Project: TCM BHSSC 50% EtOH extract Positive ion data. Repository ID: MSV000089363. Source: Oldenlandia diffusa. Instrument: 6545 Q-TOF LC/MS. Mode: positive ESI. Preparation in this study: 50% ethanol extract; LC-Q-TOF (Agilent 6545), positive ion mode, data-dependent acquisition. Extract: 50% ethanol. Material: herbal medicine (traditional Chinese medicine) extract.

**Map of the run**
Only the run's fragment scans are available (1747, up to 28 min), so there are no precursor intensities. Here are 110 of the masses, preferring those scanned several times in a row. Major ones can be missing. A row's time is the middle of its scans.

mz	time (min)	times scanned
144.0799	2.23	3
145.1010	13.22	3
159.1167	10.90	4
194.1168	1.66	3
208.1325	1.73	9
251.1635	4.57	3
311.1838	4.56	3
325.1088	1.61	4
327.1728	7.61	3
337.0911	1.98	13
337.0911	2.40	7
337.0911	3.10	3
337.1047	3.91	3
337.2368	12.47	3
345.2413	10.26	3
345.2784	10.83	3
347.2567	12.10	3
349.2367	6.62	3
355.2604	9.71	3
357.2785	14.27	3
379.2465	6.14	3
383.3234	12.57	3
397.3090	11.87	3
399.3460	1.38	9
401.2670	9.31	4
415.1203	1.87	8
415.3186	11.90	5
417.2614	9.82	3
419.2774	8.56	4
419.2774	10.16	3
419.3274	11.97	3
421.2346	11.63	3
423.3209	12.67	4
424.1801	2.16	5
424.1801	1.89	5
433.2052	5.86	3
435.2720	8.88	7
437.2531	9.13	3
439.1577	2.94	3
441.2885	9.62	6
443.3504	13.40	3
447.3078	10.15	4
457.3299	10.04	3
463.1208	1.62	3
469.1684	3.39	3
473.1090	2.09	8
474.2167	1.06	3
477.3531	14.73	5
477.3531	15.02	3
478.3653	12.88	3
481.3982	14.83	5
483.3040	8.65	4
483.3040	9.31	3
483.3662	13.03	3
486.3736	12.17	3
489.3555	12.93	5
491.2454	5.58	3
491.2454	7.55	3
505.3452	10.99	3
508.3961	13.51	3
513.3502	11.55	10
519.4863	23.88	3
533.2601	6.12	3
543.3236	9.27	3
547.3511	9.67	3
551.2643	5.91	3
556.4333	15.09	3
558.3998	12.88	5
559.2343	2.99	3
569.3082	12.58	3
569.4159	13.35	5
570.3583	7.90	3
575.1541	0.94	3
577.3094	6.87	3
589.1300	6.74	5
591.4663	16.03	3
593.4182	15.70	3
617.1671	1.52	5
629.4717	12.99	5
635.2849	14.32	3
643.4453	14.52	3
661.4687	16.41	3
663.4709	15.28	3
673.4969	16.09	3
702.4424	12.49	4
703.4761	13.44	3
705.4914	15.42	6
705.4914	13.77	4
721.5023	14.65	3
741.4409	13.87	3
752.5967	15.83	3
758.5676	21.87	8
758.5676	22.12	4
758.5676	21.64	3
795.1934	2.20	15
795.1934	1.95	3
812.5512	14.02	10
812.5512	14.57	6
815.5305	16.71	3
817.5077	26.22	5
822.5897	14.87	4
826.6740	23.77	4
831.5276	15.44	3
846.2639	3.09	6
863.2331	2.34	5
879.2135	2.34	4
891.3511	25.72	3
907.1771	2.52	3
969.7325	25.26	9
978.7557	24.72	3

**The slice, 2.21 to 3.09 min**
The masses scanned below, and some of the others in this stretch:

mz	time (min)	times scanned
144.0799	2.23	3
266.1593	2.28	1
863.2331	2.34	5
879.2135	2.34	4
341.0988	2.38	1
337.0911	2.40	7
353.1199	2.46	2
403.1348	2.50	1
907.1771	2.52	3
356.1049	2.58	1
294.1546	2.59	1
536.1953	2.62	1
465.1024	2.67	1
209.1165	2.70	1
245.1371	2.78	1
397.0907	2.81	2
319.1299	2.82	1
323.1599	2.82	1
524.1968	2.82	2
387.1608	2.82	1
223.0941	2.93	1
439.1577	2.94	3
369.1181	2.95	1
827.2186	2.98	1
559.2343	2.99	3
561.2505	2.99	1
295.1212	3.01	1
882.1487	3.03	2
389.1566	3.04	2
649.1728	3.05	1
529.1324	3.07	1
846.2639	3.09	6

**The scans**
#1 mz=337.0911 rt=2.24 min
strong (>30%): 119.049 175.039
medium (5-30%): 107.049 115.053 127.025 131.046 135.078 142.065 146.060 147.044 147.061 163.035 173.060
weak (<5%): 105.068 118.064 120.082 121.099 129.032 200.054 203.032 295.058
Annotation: Likely formula C16H16O8 ([M+H]+, ion C16H17O8+). Confidence 0.81.
Annotated peaks: m/z 105.068 C8H9+ | m/z 107.049 C7H7O+ | m/z 115.053 C9H7+ | m/z 119.049 C8H7O+ | m/z 129.032 C9H5O+ | m/z 147.044 C9H7O2+ (C7H10O6 lost) | m/z 173.060 C11H9O2+ (C5H8O6 lost) | m/z 175.039 C10H7O3+ (C6H10O5 lost) | m/z 203.032 C11H7O4+ (C5H10O4 lost)
Candidates for C16H16O8 [M+H]+, with the chance of each: Juglone glucoside, O=C1C=CC(=O)c2c(OC3OC(CO)C(O)C(O)C3O)cccc21 (0.13) | something else (0.87)

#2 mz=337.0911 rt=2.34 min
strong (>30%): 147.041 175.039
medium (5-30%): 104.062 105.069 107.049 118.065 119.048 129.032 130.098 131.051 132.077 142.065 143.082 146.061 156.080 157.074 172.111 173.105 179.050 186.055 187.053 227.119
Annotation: Likely formula C16H16O8 ([M+H]+, ion C16H17O8+). A better scan would help confirm this. Confidence 0.71.
Annotated peaks: m/z 105.069 C8H9+ | m/z 107.049 C7H7O+ | m/z 119.048 C8H7O+ | m/z 129.032 C9H5O+ | m/z 175.039 C10H7O3+ (C6H10O5 lost) | m/z 179.050 C13H7O+

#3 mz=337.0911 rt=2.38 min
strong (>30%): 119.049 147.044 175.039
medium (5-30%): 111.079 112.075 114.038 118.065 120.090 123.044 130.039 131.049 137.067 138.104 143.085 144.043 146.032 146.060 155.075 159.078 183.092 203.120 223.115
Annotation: Best ion formula, uncertain: C16H17O8+. Confidence 0.55.
Annotated peaks: m/z 111.079 C7H11O+ | m/z 119.049 C8H7O+ | m/z 123.044 C7H7O2+ | m/z 131.049 C9H7O+ | m/z 143.085 C11H11+ (C5H6O8 lost) | m/z 147.044 C9H7O2+ (C7H10O6 lost) | m/z 175.039 C10H7O3+ (C6H10O5 lost)

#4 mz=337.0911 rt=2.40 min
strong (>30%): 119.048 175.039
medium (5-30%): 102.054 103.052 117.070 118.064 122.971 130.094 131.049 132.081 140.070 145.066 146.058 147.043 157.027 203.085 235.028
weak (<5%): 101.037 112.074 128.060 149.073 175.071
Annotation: Likely formula C16H16O8 ([M+H]+, ion C16H17O8+). Confidence 0.76.
Annotated peaks: m/z 101.037 C8H5+ | m/z 103.052 C8H7+ | m/z 117.070 C9H9+ | m/z 119.048 C8H7O+ | m/z 131.049 C9H7O+ | m/z 145.066 C10H9O+ (C6H8O7 lost) | m/z 147.043 C9H7O2+ (C7H10O6 lost) | m/z 175.039 C10H7O3+ (C6H10O5 lost)
Candidates for C16H16O8 [M+H]+, with the chance of each: Juglone glucoside, O=C1C=CC(=O)c2c(OC3OC(CO)C(O)C(O)C3O)cccc21 (0.13) | something else (0.87)

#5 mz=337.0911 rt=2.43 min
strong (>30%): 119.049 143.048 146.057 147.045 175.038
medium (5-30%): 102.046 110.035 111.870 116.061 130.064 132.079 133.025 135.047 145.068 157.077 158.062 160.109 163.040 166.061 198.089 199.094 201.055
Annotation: Best ion formula, uncertain: C16H17O8+. Confidence 0.66.
Annotated peaks: m/z 119.049 C8H7O+ | m/z 143.048 C10H7O+ (C6H10O7 lost) | m/z 147.045 C9H7O2+ (C7H10O6 lost) | m/z 163.040 C9H7O3+ (C7H10O5 lost) | m/z 175.038 C10H7O3+ (C6H10O5 lost) | m/z 201.055 C12H9O3+ (C4H8O5 lost)

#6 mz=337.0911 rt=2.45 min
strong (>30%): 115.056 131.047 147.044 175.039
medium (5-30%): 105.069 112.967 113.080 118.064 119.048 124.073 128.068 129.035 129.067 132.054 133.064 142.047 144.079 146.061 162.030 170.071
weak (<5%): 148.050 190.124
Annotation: Best ion formula, uncertain: C16H17O8+. A better scan would help confirm this.

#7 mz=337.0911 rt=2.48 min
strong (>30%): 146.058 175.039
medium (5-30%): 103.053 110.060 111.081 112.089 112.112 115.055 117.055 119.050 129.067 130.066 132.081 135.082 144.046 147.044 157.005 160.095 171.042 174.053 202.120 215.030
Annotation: Best ion formula, uncertain: C16H17O8+. Confidence 0.54.
Annotated peaks: m/z 103.053 C8H7+ | m/z 111.081 C7H11O+ | m/z 117.055 C5H9O3+ | m/z 119.050 C8H7O+ | m/z 147.044 C9H7O2+ (C7H10O6 lost) | m/z 175.039 C10H7O3+ (C6H10O5 lost)

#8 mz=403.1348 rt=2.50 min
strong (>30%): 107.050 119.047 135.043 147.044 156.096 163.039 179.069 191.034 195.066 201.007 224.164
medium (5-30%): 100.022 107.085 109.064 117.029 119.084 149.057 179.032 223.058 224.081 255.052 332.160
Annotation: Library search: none. No formula scored well. Fragments with one fitting formula: 107.050 C7H7O+.

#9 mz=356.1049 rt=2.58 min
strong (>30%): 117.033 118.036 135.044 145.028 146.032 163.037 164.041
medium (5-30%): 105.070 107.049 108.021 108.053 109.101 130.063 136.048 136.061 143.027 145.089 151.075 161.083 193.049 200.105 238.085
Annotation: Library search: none. Candidate ion formulas, none certain: C12H23ClN3O5S+, score 0.22. Fragments with one fitting formula: 109.101 C8H13+, 105.070 C8H9+.

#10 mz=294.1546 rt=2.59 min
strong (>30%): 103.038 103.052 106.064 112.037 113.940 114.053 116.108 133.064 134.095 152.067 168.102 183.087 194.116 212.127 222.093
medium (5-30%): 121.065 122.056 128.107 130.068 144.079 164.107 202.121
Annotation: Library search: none. No formula scored well. Fragments with one fitting formula: 116.108 C6H14NO+, 103.038 C4H7O3+.

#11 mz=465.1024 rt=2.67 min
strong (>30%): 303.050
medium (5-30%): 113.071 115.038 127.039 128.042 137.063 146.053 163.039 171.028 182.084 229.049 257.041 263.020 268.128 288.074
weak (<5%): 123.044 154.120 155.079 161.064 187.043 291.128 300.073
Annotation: Ion formula C21H21O12+; adduct and structure open. Confidence 1.00. Class: Flavonoids.
Annotated peaks: m/z 115.038 C5H7O3+ | m/z 127.039 C6H7O3+ | m/z 163.039 C9H7O3+ | m/z 171.028 C7H7O5+ | m/z 229.049 C13H9O4+ | m/z 263.020 C12H7O7+ | m/z 303.050 C15H11O7+ (C6H10O5 lost)

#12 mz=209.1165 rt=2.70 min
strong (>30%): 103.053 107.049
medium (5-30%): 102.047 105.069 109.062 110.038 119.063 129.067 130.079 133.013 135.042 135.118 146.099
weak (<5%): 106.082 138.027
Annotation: Likely formula C12H16O3 ([M+H]+, ion C12H17O3+). Confidence 0.90.
Annotated peaks: m/z 103.053 C8H7+ (C4H10O3 lost) | m/z 105.069 C8H9+ (C4H8O3 lost) | m/z 107.049 C7H7O+ (C5H10O2 lost)

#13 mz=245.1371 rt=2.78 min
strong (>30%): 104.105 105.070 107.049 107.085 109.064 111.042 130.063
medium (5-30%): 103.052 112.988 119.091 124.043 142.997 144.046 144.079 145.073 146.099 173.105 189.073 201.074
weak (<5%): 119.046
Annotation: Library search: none. No formula scored well. Precursor loses C4H8 to 189.073. Fragments with one fitting formula: 107.085 C8H11+, 105.070 C8H9+.

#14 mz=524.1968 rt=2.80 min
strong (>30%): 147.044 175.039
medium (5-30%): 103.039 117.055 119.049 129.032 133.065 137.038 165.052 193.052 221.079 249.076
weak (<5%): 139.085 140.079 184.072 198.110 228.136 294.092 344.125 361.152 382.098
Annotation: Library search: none. No formula scored well. Fragments with one fitting formula: 117.055 C5H9O3+, 103.039 C4H7O3+.

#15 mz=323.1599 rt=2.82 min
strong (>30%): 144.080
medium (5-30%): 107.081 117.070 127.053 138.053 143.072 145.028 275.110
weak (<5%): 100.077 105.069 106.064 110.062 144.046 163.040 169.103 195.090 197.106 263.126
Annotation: Best ion formula, uncertain: C16H23N2O5+. Confidence 0.54. Class: Indoles and derivatives.
Annotated peaks: m/z 105.069 C8H9+ | m/z 106.064 C7H8N+ | m/z 107.081 C3H11N2O2+ | m/z 117.070 C9H9+ | m/z 127.053 C10H7+ (C6H16N2O5 lost) | m/z 144.080 C10H10N+ (C6H13NO5 lost) | m/z 145.028 C9H5O2+ (C7H18N2O3 lost) | m/z 197.106 C13H13N2+ | m/z 263.126 C15H19O4+ (CH4N2O lost)

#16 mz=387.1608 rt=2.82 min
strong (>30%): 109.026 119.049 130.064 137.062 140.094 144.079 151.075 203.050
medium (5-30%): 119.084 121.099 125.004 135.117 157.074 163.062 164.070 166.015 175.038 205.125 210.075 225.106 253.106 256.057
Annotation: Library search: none. No formula scored well. Precursor loses C6H10O5 to 225.106. Fragments with one fitting formula: 135.117 C10H15+.

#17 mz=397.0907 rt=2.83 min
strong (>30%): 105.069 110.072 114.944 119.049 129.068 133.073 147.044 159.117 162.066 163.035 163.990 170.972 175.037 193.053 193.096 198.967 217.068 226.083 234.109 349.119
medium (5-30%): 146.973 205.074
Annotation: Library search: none. No formula scored well. Fragments with one fitting formula: 159.117 C12H15+, 105.069 C8H9+.

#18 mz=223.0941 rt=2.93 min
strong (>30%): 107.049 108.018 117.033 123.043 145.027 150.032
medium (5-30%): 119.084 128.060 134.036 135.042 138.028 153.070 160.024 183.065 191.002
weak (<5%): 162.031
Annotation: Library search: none. Candidate ion formulas, none certain: C8H11N6O2+, score 0.13. Fragments with one fitting formula: 108.018 C4H2N3O+.

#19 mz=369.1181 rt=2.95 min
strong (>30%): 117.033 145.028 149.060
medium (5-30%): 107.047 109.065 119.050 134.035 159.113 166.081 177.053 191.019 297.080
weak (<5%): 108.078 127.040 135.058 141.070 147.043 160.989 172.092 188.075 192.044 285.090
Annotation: C17H20O9, [M+H]+: Methyl chlorogenate or an isomer (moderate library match). COC(=O)C1(O)CC(O)C(O)C(OC(=O)C=Cc2ccc(O)c(O)c2)C1 The spectrum does not separate it from 4-Feruloylquinic acid (COc1cc(C=CC(=O)OC2C(O)CC(O)(C(=O)O)CC2O)ccc1O). Compound class: Organic oxygen compounds / Organooxygen compounds.
Annotated peaks: m/z 117.033 C8H5O+ | m/z 145.028 C9H5O2+ | m/z 147.043 C9H7O2+ | m/z 149.060 C9H9O2+ | m/z 177.053 C10H9O3+ (C7H12O6 lost)

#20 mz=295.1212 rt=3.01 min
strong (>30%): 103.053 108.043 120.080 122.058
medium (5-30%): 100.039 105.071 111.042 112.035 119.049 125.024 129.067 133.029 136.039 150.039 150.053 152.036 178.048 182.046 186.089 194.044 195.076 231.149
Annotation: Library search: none. Candidate ion formulas, none certain: C14H20N2O3P+, score 0.16. Fragments with one fitting formula: 120.080 C8H10N+, 100.039 C4H6NO2+. Often a marker: 120.080 (phenylalanine immonium); isomers are possible.

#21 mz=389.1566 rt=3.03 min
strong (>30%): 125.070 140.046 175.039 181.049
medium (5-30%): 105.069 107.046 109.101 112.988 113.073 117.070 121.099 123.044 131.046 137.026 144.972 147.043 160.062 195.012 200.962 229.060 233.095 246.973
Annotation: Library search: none. No formula scored well. Fragments with one fitting formula: 117.070 C9H9+, 109.101 C8H13+, 105.069 C8H9+.

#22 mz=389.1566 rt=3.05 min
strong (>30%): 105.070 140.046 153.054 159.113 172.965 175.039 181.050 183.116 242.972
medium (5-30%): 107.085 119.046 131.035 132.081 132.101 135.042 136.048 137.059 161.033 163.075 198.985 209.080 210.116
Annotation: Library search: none. No formula scored well. Fragments with one fitting formula: 132.081 C9H10N+, 105.070 C8H9+.

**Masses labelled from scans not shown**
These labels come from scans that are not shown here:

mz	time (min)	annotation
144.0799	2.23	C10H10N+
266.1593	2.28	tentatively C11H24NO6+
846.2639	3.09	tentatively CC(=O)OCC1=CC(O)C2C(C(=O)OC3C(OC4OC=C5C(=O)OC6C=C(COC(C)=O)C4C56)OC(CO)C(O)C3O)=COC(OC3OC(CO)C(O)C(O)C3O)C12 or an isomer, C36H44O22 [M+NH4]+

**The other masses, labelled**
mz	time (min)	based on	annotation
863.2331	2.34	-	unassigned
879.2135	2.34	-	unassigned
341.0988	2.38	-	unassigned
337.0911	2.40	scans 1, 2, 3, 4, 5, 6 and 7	probably C16H16O8 [M+H]+
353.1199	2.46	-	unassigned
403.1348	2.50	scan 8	unassigned
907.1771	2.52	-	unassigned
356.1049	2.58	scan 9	unassigned
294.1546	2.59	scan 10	unassigned
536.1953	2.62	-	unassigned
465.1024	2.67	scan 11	C21H21O12+
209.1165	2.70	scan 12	probably C12H16O3 [M+H]+
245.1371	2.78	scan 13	unassigned
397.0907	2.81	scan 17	unassigned
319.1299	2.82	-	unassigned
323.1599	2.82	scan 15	tentatively C16H23N2O5+
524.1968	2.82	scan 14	unassigned
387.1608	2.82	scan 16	unassigned
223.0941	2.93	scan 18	unassigned
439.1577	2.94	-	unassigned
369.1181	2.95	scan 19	tentatively Methyl chlorogenate or an isomer, C17H20O9 [M+H]+
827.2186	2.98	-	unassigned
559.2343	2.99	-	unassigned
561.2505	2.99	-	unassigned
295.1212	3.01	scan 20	unassigned
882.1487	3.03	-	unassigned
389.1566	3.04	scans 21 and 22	unassigned
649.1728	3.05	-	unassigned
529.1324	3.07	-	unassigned